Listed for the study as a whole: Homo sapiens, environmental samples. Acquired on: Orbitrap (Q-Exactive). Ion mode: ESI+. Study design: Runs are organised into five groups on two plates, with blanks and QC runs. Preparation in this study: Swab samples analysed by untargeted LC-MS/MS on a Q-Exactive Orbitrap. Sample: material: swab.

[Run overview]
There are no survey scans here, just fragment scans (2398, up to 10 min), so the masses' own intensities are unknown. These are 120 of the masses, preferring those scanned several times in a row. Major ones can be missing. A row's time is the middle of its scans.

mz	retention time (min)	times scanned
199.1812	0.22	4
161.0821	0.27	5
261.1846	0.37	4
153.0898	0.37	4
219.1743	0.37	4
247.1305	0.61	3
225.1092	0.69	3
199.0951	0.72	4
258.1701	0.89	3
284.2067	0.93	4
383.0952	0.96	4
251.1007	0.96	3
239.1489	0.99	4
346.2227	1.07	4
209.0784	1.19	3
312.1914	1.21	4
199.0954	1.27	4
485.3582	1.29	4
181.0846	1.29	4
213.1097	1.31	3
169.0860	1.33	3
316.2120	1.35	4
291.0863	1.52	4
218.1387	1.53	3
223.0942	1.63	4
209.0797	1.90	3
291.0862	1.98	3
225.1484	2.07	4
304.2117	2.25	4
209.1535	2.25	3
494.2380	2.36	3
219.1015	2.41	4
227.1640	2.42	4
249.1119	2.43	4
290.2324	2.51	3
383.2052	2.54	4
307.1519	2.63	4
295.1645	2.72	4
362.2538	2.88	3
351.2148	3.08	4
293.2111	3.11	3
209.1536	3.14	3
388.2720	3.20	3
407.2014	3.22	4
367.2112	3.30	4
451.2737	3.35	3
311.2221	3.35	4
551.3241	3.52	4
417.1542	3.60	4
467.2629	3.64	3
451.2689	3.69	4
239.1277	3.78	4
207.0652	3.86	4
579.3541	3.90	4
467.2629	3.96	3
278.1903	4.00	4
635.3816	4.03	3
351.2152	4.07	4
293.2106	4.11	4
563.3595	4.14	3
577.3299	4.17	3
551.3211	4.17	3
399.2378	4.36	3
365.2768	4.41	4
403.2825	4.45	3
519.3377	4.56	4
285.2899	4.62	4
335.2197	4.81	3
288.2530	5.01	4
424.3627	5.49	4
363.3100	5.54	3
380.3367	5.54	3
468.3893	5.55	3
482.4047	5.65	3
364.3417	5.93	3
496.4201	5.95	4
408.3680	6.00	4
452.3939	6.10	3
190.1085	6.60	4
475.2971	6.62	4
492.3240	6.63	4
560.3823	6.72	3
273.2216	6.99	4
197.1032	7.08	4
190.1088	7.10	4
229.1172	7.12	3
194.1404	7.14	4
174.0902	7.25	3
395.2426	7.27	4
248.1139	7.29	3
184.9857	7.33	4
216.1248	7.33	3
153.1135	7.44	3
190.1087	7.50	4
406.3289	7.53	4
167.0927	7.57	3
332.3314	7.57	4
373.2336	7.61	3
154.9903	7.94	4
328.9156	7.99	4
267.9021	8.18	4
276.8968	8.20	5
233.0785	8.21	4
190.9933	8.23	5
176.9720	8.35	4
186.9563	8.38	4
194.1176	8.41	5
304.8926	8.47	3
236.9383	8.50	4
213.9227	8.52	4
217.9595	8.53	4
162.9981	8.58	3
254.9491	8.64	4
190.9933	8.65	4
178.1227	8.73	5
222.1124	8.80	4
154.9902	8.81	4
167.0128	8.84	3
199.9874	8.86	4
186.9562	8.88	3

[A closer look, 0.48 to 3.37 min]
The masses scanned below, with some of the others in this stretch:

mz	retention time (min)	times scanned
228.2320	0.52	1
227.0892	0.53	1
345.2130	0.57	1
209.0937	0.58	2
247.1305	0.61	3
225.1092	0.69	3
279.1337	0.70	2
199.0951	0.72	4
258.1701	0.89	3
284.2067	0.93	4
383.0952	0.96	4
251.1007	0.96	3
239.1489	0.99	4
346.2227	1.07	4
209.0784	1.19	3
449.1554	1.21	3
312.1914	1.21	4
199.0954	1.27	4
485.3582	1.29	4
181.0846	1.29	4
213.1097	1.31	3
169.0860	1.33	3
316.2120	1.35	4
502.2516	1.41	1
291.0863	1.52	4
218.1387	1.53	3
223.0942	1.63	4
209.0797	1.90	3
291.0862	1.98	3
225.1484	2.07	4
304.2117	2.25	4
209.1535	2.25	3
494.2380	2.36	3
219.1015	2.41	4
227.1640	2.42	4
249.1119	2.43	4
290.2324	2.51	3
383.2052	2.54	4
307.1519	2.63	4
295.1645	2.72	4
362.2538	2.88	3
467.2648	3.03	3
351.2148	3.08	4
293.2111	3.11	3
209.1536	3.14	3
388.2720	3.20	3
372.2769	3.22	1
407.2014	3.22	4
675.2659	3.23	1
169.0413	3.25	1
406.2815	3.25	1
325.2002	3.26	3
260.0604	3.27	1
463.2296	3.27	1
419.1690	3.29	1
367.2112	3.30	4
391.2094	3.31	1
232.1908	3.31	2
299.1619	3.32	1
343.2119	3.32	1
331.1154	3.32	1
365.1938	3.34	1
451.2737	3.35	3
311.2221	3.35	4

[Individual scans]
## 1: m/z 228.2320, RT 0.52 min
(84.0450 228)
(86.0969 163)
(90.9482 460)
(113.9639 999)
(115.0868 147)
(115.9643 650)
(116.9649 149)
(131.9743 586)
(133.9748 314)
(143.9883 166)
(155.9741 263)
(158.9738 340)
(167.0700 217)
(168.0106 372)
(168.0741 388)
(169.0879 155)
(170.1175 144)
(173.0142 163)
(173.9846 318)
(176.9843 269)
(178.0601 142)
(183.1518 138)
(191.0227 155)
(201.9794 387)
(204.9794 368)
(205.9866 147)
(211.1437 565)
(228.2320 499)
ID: Best ion formula, uncertain: C14H30NO+. This scan alone may not settle the call. Some main peaks are unassigned, so the spectrum may be mixed.

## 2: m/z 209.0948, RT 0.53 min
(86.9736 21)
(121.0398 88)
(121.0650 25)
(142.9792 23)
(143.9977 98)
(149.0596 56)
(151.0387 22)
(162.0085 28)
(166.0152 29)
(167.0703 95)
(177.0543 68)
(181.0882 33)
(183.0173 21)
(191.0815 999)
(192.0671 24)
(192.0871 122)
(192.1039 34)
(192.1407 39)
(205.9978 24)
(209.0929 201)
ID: Likely calcium adduct ion: CaC7H18N2ONa+. (p = 0.62)

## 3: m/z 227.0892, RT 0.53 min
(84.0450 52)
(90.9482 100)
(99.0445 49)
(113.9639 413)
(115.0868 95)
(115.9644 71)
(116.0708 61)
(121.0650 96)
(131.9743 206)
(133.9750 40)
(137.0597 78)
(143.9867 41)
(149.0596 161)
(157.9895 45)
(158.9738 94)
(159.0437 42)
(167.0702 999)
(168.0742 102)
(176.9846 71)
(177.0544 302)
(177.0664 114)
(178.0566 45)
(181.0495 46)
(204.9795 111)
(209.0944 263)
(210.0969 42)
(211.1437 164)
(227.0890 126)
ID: Likely formula C11H14O5 ([M+H]+, ion C11H15O5+).

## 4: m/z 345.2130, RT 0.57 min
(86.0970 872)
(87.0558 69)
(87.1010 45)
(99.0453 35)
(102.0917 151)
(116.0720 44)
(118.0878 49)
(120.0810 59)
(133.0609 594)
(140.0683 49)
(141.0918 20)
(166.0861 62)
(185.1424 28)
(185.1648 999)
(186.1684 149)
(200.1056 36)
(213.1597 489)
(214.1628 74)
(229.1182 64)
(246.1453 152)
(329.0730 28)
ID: Likely formula C15H28N4O5 ([M+H]+, ion C15H29N4O5+). (p = 0.96). Likely class: Polypeptides.
Peaks:
- 86.0970 C5H12N+
- 87.0558 C3H7N2O+
- 102.0917 C5H12NO+
- 120.0810 C8H10N+
- 133.0609 C4H9N2O3+
- 166.0861 C9H12NO2+
- 185.1648 C10H21N2O+
- 213.1597 C11H21N2O2+
- 229.1182 C10H17N2O4+
- 246.1453 C10H20N3O4+ loss of C5H9NO
Ranked candidates for C15H28N4O5 [M+H]+:
- 21% Val-Leu-Asn, CC(C)CC(NC(=O)C(N)C(C)C)C(=O)NC(CC(N)=O)C(=O)O
- 8% Val-Ile-Asn, CCC(C)C(NC(=O)C(N)C(C)C)C(=O)NC(CC(N)=O)C(=O)O
- 71% not listed

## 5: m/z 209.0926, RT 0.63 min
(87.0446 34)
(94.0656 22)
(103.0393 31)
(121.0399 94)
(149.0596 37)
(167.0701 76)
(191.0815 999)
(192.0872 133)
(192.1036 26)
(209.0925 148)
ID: Best ion formula, uncertain: C10H13N2O3+. (p = 0.56).
Peaks:
- 121.0399 C6H5N2O+ loss of C4H8O2
- 167.0701 C9H11O3+ loss of CH2N2
- 191.0815 C10H11N2O2+ loss of H2O
- 209.0925 C10H13N2O3+ precursor

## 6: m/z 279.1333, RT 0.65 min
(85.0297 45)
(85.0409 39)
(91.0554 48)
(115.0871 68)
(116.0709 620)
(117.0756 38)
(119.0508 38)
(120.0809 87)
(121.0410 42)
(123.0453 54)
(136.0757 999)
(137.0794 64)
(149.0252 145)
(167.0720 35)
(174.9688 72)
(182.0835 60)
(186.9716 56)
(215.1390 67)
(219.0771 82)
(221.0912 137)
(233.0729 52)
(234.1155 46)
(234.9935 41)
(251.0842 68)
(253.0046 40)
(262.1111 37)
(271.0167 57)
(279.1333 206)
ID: Likely formula C14H18N2O4 ([M+H]+, ion C14H19N2O4+). (p = 0.97).
Peaks:
- 115.0871 C5H11N2O+
- 116.0709 C5H10NO2+
- 120.0809 C8H10N+
- 136.0757 C8H10NO+
- 219.0771 C11H11N2O3+ loss of C3H8O
- 221.0912 C11H13N2O3+ loss of C3H6O
- 279.1333 C14H19N2O4+ precursor
Ranked candidates for C14H18N2O4 [M+H]+:
- 17% tyrosyl-proline, NC(Cc1ccc(O)cc1)C(=O)N1CCCC1C(=O)O
- 83% not listed

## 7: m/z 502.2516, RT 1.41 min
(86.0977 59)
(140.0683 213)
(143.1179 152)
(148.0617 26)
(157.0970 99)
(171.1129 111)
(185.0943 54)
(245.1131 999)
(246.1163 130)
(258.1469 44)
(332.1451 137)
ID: Likely formula C21H35N5O9 ([M+H]+, ion C21H36N5O9+). (p = 0.98). Likely class: Polypeptides.
Peaks:
- 143.1179 C7H15N2O+
- 157.0970 C7H13N2O2+
- 171.1129 C8H15N2O2+
- 245.1131 C10H17N2O5+
- 332.1451 C13H22N3O7+

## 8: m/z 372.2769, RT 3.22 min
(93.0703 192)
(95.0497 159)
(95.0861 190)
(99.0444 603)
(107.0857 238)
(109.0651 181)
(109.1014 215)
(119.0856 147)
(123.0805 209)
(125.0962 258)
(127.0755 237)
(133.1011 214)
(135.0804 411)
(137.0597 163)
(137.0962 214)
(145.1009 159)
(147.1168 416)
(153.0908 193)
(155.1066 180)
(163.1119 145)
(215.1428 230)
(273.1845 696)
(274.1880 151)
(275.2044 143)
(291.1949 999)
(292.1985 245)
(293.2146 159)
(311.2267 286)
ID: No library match. Formula: undetermined. By mass alone: 163.1119 C11H15O+, 155.1066 C9H15O2+, 147.1168 C11H15+, 145.1009 C11H13+, 137.0962 C9H13O+, 135.0804 C9H11O+, 133.1011 C10H13+, 127.0755 C7H11O2+, 125.0962 C8H13O+, 123.0805 C8H11O+, 119.0856 C9H11+, 109.1014 C8H13+, 109.0651 C7H9O+, 107.0857 C8H11+, 99.0444 C5H7O2+, 95.0861 C7H11+, 95.0497 C6H7O+, 93.0703 C7H9+.

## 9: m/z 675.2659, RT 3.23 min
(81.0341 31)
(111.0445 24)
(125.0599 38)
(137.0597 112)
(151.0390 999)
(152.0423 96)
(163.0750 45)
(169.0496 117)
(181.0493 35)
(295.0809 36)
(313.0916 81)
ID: [M+H]+ of C34H42O14; a weak lead is COc1cc(CC(CO)C(CO)Cc2ccc(OC3OC(COC(=O)c4ccc(O)c(OC)c4)C(O)C(O)C3O)c(OC)c2)ccc1O or something close to it. (p = 0.52). Likely class: Lignan glycosides.
Peaks:
- 137.0597 C8H9O2+
- 151.0390 C8H7O3+
- 163.0750 C10H11O2+
- 169.0496 C8H9O4+
- 313.0916 C14H17O8+
Ranked candidates for C34H42O14 [M+H]+:
- 41% COc1cc(CC(CO)C(CO)Cc2ccc(OC3OC(COC(=O)c4ccc(O)c(OC)c4)C(O)C(O)C3O)c(OC)c2)ccc1O
- 59% not listed

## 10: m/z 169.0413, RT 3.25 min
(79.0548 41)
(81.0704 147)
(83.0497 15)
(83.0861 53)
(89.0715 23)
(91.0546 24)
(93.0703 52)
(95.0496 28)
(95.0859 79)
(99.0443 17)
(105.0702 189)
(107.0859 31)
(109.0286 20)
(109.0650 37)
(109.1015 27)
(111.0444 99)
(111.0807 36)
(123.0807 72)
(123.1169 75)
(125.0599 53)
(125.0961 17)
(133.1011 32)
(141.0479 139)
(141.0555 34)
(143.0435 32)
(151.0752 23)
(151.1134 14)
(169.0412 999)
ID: Ion formula C9H10ClO+; adduct and structure open. This scan alone may not settle the call.

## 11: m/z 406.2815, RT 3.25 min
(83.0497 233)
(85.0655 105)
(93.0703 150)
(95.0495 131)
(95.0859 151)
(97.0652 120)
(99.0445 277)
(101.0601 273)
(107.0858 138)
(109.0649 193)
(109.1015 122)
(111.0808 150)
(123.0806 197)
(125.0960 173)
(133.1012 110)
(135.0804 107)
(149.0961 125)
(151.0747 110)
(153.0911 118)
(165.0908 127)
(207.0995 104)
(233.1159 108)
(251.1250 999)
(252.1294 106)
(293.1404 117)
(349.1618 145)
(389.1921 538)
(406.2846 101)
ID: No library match. Formula: undetermined. By mass alone: 149.0961 C10H13O+, 135.0804 C9H11O+, 133.1012 C10H13+, 125.0960 C8H13O+, 123.0806 C8H11O+, 111.0808 C7H11O+, 109.1015 C8H13+, 109.0649 C7H9O+, 107.0858 C8H11+, 101.0601 C5H9O2+, 99.0445 C5H7O2+, 97.0652 C6H9O+, 95.0859 C7H11+, 95.0495 C6H7O+, 93.0703 C7H9+, 85.0655 C5H9O+, 83.0497 C5H7O+.

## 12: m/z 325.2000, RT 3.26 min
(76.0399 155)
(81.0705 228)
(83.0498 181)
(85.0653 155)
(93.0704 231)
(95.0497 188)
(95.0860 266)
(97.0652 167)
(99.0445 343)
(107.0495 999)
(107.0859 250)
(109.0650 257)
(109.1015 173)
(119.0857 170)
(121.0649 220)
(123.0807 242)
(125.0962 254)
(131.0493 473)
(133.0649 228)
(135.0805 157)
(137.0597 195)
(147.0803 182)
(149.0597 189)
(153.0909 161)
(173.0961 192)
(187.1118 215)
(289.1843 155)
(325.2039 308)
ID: Likely formula C18H28O5 ([M+H]+, ion C18H29O5+). (p = 0.83).
Peaks:
- 81.0705 C6H9+
- 83.0498 C5H7O+
- 85.0653 C5H9O+
- 93.0704 C7H9+
- 95.0497 C6H7O+
- 95.0860 C7H11+
- 97.0652 C6H9O+
- 99.0445 C5H7O2+
- 107.0495 C7H7O+
- 107.0859 C8H11+
- 109.0650 C7H9O+
- 109.1015 C8H13+
- 119.0857 C9H11+
- 121.0649 C8H9O+
- 123.0807 C8H11O+
- 125.0962 C8H13O+
- 131.0493 C9H7O+
- 133.0649 C9H9O+
- 135.0805 C9H11O+
- 137.0597 C8H9O2+
- 147.0803 C10H11O+
- 149.0597 C9H9O2+
- 153.0909 C9H13O2+
- 173.0961 C12H13O+
- 325.2039 C18H29O5+ precursor
Ranked candidates for C18H28O5 [M+H]+:
- 9% Hymeglusin, CC(=CC(=O)O)C=C(C)CC(C)CCCCC1OC(=O)C1CO
- 5% CC12CC3OCCCC3OC1CC1OC3CCCOC3CC1O2
- 86% not listed

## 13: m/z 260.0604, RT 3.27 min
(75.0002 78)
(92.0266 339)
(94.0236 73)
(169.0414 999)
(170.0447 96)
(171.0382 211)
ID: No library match. Tentative formulas, best first: C12H16Cl2NO+, score 0.31.

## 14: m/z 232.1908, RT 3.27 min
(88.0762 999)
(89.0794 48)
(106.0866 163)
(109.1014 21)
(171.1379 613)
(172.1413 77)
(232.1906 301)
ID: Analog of Lauryl diethanolamide (CCCCCCCCCCCC(=O)N(CCO)CCO); mass difference -56.0626, -C4H8. That gives C12H25NO3 ([M+H]+). The link is tentative.
Peaks:
- 88.0762 C4H10NO+
- 106.0866 C4H12NO2+
- 109.1014 C8H13+
- 171.1379 C10H19O2+ loss of C2H7NO
- 232.1906 C12H26NO3+ precursor

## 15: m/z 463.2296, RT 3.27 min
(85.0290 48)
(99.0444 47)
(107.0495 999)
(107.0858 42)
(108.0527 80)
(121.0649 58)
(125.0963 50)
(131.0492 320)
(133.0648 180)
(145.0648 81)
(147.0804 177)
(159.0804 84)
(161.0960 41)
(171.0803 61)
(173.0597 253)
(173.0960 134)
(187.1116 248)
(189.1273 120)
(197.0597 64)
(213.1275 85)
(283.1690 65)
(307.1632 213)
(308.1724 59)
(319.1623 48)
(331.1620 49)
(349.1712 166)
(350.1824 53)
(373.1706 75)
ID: [M+H]+ of C25H34O8; a weak lead is OCC1OC(OC(CCCCc2ccc(O)cc2)CCc2ccc(O)cc2)C(O)C(O)C1O or something close to it. (p = 0.68).
Peaks:
- 85.0290 C4H5O2+
- 99.0444 C5H7O2+
- 107.0495 C7H7O+
- 107.0858 C8H11+
- 121.0649 C8H9O+
- 125.0963 C8H13O+
- 131.0492 C9H7O+
- 133.0648 C9H9O+
- 145.0648 C10H9O+
- 147.0804 C10H11O+
- 159.0804 C11H11O+
- 161.0960 C11H13O+
- 171.0803 C12H11O+
- 173.0597 C11H9O2+
- 173.0960 C12H13O+
- 187.1116 C13H15O+
- 189.1273 C13H17O+
- 197.0597 C13H9O2+
- 213.1275 C15H17O+
- 283.1690 C19H23O2+

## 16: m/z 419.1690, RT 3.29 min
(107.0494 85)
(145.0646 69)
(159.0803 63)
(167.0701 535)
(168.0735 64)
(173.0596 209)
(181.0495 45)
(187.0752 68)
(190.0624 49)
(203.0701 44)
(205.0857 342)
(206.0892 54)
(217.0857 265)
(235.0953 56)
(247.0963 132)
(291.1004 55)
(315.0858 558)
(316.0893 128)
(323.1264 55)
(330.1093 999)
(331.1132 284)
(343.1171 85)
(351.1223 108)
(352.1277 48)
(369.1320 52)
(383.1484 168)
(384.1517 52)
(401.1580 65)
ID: [M+H]+ of C22H26O8; probably syringaresinol, COc1cc(C2OCC3C(c4cc(OC)c(O)c(OC)c4)OCC23)cc(OC)c1O or a near isomer. (p = 0.80).
Peaks:
- 107.0494 C7H7O+
- 145.0646 C10H9O+
- 159.0803 C11H11O+
- 167.0701 C9H11O3+
- 173.0596 C11H9O2+
- 181.0495 C9H9O4+
- 187.0752 C12H11O2+
- 203.0701 C12H11O3+
- 205.0857 C12H13O3+
- 217.0857 C13H13O3+
- 247.0963 C14H15O4+
- 291.1004 C19H15O3+
- 315.0858 C17H15O6+
- 330.1093 C18H18O6+•
- 343.1171 C19H19O6+ loss of C3H8O2
- 351.1223 C21H19O5+
- 369.1320 C21H21O6+
- 383.1484 C22H23O6+ loss of 2 H2O
- 401.1580 C22H25O7+ loss of H2O
Ranked candidates for C22H26O8 [M+H]+:
- 33% syringaresinol, COc1cc(C2OCC3C(c4cc(OC)c(O)c(OC)c4)OCC23)cc(OC)c1O
- 67% not listed

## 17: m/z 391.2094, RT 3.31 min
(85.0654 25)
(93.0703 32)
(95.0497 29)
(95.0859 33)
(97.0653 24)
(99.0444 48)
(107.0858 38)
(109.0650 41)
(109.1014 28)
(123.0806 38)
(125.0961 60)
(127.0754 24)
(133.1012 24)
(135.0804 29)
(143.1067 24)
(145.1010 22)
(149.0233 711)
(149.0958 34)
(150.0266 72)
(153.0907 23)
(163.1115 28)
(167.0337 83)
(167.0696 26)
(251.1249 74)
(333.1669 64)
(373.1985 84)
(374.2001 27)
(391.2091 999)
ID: Likely formula C20H32O6 ([M+Na]+, ion C20H32NaO6+). (p = 0.79).
Peaks:
- 93.0703 C7H9+
- 95.0497 C6H7O+
- 95.0859 C7H11+
- 99.0444 C5H7O2+
- 107.0858 C8H11+
- 109.0650 C7H9O+
- 123.0806 C8H11O+
- 125.0961 C8H13O+
- 135.0804 C9H11O+
- 149.0233 C8H5O3+
- 149.0958 C10H13O+
- 167.0337 C8H7O4+
- 251.1249 C12H20NaO4+
- 333.1669 C17H26NaO5+ loss of C3H6O
- 373.1985 C20H30NaO5+ loss of H2O
- 391.2091 C20H32NaO6+ precursor

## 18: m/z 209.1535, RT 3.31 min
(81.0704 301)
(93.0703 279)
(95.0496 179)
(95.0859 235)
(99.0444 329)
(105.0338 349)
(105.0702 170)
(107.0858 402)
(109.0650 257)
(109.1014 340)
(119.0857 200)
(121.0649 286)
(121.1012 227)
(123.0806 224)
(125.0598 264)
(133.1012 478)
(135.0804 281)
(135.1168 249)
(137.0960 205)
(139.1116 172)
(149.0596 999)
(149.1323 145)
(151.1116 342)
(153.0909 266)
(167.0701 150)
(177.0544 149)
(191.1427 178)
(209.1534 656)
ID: Ion formula C13H21O2+; adduct and structure open. (p = 0.99).
Peaks:
- 81.0704 C6H9+
- 93.0703 C7H9+
- 95.0496 C6H7O+
- 95.0859 C7H11+
- 99.0444 C5H7O2+
- 105.0338 C7H5O+
- 105.0702 C8H9+
- 107.0858 C8H11+
- 109.0650 C7H9O+
- 109.1014 C8H13+
- 119.0857 C9H11+ loss of C4H10O2
- 121.0649 C8H9O+ loss of C5H12O
- 121.1012 C9H13+ loss of C4H8O2
- 123.0806 C8H11O+ loss of C5H10O
- 125.0598 C7H9O2+ loss of C6H12
- 133.1012 C10H13+ loss of C3H8O2
- 135.0804 C9H11O+ loss of C4H10O
- 135.1168 C10H15+ loss of C3H6O2
- 137.0960 C9H13O+ loss of C4H8O
- 139.1116 C9H15O+ loss of C4H6O
- 149.1323 C11H17+ loss of C2H4O2
- 151.1116 C10H15O+ loss of C3H6O
- 153.0909 C9H13O2+ loss of C4H8
- 191.1427 C13H19O+ loss of H2O
- 209.1534 C13H21O2+ precursor

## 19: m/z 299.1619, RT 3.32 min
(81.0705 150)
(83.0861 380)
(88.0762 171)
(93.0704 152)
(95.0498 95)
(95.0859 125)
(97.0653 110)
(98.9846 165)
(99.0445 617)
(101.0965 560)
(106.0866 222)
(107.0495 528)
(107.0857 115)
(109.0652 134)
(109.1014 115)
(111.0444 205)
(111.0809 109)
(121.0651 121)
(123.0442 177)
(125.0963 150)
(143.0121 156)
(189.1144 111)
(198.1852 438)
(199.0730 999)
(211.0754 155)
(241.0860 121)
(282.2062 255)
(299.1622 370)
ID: Tentatively Bis(2-butoxyethyl) hydrogen phosphate, CCCCOCCOP(=O)(O)OCCOCCCC (C12H27O6P, [M+H]+). (p = 0.58).
Peaks:
- 81.0705 C6H9+
- 83.0861 C6H11+
- 93.0704 C7H9+
- 95.0498 C6H7O+
- 95.0859 C7H11+
- 97.0653 C6H9O+
- 98.9846 H4O4P+
- 99.0445 C5H7O2+
- 101.0965 C6H13O+
- 107.0495 C7H7O+
- 107.0857 C8H11+
- 109.0652 C7H9O+
- 109.1014 C8H13+
- 111.0444 C6H7O2+
- 111.0809 C7H11O+
- 121.0651 C8H9O+
- 123.0442 C7H7O2+
- 125.0963 C8H13O+
- 199.0730 C6H16O5P+
- 299.1622 C12H28O6P+ precursor
Ranked candidates for C12H27O6P [M+H]+:
- 58% Bis(2-butoxyethyl) hydrogen phosphate, CCCCOCCOP(=O)(O)OCCOCCCC
- 42% not listed

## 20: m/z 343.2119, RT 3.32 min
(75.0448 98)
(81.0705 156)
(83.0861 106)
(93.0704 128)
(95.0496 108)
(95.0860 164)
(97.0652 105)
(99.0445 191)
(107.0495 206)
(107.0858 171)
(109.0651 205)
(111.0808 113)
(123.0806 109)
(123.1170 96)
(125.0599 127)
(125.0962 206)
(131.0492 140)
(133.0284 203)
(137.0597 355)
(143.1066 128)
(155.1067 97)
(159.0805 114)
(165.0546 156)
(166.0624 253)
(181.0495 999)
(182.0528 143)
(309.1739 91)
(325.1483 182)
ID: Ion formula C18H31O6+; adduct and structure open. Another ion of the same compound would help confirm this. (p = 0.92).
Peaks:
- 75.0448 C3H7O2+
- 81.0705 C6H9+
- 83.0861 C6H11+
- 93.0704 C7H9+
- 95.0496 C6H7O+
- 95.0860 C7H11+
- 97.0652 C6H9O+
- 99.0445 C5H7O2+
- 107.0495 C7H7O+
- 107.0858 C8H11+
- 109.0651 C7H9O+
- 111.0808 C7H11O+
- 123.0806 C8H11O+
- 123.1170 C9H15+
- 125.0599 C7H9O2+
- 125.0962 C8H13O+
- 131.0492 C9H7O+
- 133.0284 C8H5O2+
- 137.0597 C8H9O2+
- 143.1066 C8H15O2+
- 155.1067 C9H15O2+
- 159.0805 C11H11O+
- 165.0546 C9H9O3+
- 166.0624 C9H10O3+•
- 181.0495 C9H9O4+

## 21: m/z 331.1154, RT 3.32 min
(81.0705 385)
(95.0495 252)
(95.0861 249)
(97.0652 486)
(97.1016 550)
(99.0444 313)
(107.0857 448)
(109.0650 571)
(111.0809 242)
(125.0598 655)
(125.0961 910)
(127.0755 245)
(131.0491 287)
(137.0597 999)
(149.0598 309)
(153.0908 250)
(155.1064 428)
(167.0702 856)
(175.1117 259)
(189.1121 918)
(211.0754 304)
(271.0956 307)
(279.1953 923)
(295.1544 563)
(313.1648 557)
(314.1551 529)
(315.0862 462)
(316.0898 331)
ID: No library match. Formula: undetermined. Precursor loses C2H4O2 to 271.0956. By mass alone: 127.0755 C7H11O2+, 125.0961 C8H13O+, 125.0598 C7H9O2+, 111.0809 C7H11O+, 109.0650 C7H9O+, 107.0857 C8H11+, 99.0444 C5H7O2+, 97.1016 C7H13+, 97.0652 C6H9O+, 95.0861 C7H11+, 95.0495 C6H7O+, 81.0705 C6H9+.

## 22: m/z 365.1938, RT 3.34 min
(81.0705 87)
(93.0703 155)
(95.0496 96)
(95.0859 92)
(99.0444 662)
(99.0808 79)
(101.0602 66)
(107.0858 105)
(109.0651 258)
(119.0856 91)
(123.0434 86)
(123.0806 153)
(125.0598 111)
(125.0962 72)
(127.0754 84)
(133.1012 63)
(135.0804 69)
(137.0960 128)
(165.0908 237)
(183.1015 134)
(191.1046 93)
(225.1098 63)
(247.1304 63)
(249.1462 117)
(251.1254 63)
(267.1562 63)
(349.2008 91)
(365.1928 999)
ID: Best ion formula, uncertain: C18H30NaO6+. Another ion of the same compound would help confirm this. (p = 0.55).
Peaks:
- 81.0705 C6H9+
- 93.0703 C7H9+
- 95.0496 C6H7O+
- 95.0859 C7H11+
- 99.0444 C5H7O2+
- 99.0808 C6H11O+
- 101.0602 C5H9O2+
- 107.0858 C8H11+
- 109.0651 C7H9O+
- 119.0856 C9H11+
- 123.0434 C7H7O2+
- 123.0806 C8H11O+
- 125.0598 C7H9O2+
- 125.0962 C8H13O+
- 127.0754 C7H11O2+
- 133.1012 C10H13+
- 135.0804 C9H11O+
- 137.0960 C9H13O+
- 165.0908 C10H13O2+
- 183.1015 C10H15O3+
- 191.1046 C10H16NaO2+
- 225.1098 C10H18NaO4+
- 247.1304 C13H20NaO3+
- 249.1462 C13H22NaO3+
- 251.1254 C12H20NaO4+
- 267.1562 C13H24NaO4+ loss of C5H6O2
- 365.1928 C18H30NaO6+ precursor

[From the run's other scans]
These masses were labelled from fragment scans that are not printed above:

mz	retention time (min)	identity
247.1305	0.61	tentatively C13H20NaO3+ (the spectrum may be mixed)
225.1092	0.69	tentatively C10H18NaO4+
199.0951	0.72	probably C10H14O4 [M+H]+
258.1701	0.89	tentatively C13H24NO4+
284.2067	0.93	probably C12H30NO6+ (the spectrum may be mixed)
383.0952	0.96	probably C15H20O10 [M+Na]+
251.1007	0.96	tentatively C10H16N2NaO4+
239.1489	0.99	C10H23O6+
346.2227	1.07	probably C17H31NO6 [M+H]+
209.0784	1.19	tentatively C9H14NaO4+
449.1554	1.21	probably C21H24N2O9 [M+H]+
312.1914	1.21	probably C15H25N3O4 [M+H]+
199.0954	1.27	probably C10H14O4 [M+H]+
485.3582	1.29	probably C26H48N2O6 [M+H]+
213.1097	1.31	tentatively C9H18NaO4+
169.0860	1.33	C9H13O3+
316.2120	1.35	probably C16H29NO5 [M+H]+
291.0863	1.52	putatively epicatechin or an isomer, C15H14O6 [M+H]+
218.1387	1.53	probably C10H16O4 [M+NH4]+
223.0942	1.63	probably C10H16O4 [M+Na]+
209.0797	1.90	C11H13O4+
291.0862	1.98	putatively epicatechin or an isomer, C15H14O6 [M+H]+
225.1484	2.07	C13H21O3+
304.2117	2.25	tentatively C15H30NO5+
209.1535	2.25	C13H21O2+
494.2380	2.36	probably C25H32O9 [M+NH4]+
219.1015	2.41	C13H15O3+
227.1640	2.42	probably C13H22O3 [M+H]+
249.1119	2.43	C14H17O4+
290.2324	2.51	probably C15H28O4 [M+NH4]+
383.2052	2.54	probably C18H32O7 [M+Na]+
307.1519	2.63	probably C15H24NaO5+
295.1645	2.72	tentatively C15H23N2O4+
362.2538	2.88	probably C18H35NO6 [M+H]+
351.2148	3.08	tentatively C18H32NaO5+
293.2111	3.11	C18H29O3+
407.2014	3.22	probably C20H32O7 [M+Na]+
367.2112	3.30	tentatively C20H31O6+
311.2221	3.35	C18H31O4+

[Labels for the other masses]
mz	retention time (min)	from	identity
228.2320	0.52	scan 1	tentatively C14H30NO+ (the spectrum may be mixed)
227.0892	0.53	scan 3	probably C11H14O5 [M+H]+
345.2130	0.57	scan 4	probably C15H28N4O5 [M+H]+
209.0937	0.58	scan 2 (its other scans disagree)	probably a calcium adduct ion
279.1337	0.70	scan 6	probably C14H18N2O4 [M+H]+
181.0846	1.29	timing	probably [M+H-H2O]+ of the molecule that gives 199.0954 (C10H14O4)
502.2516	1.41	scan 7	probably C21H35N5O9 [M+H]+
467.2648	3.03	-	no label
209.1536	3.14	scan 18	C13H21O2+
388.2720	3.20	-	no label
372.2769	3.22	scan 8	no label
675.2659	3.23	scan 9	tentatively COc1cc(CC(CO)C(CO)Cc2ccc(OC3OC(COC(=O)c4ccc(O)c(OC)c4)C(O)C(O)C3O)c(OC)c2)ccc1O or an isomer, C34H42O14 [M+H]+
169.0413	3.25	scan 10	probably C9H10ClO+
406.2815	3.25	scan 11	no label
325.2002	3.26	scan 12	probably C18H28O5 [M+H]+
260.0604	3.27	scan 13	no label
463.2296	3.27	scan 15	tentatively OCC1OC(OC(CCCCc2ccc(O)cc2)CCc2ccc(O)cc2)C(O)C(O)C1O or an isomer, C25H34O8 [M+H]+
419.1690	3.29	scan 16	likely syringaresinol or an isomer, C22H26O8 [M+H]+
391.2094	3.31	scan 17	probably C20H32O6 [M+Na]+
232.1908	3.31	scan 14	probably C12H25NO3 [M+H]+
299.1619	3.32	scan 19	tentatively Bis(2-butoxyethyl) hydrogen phosphate, C12H27O6P [M+H]+, usually a lab contaminant
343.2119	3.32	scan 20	probably C18H31O6+
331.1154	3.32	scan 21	no label
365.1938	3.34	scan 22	tentatively C18H30NaO6+
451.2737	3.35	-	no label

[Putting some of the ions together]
- At 1.27 min, 2 masses probably come from one molecule, C10H14O4: 199.0954 [M+H]+ and 181.0846 [M+H-H2O]+.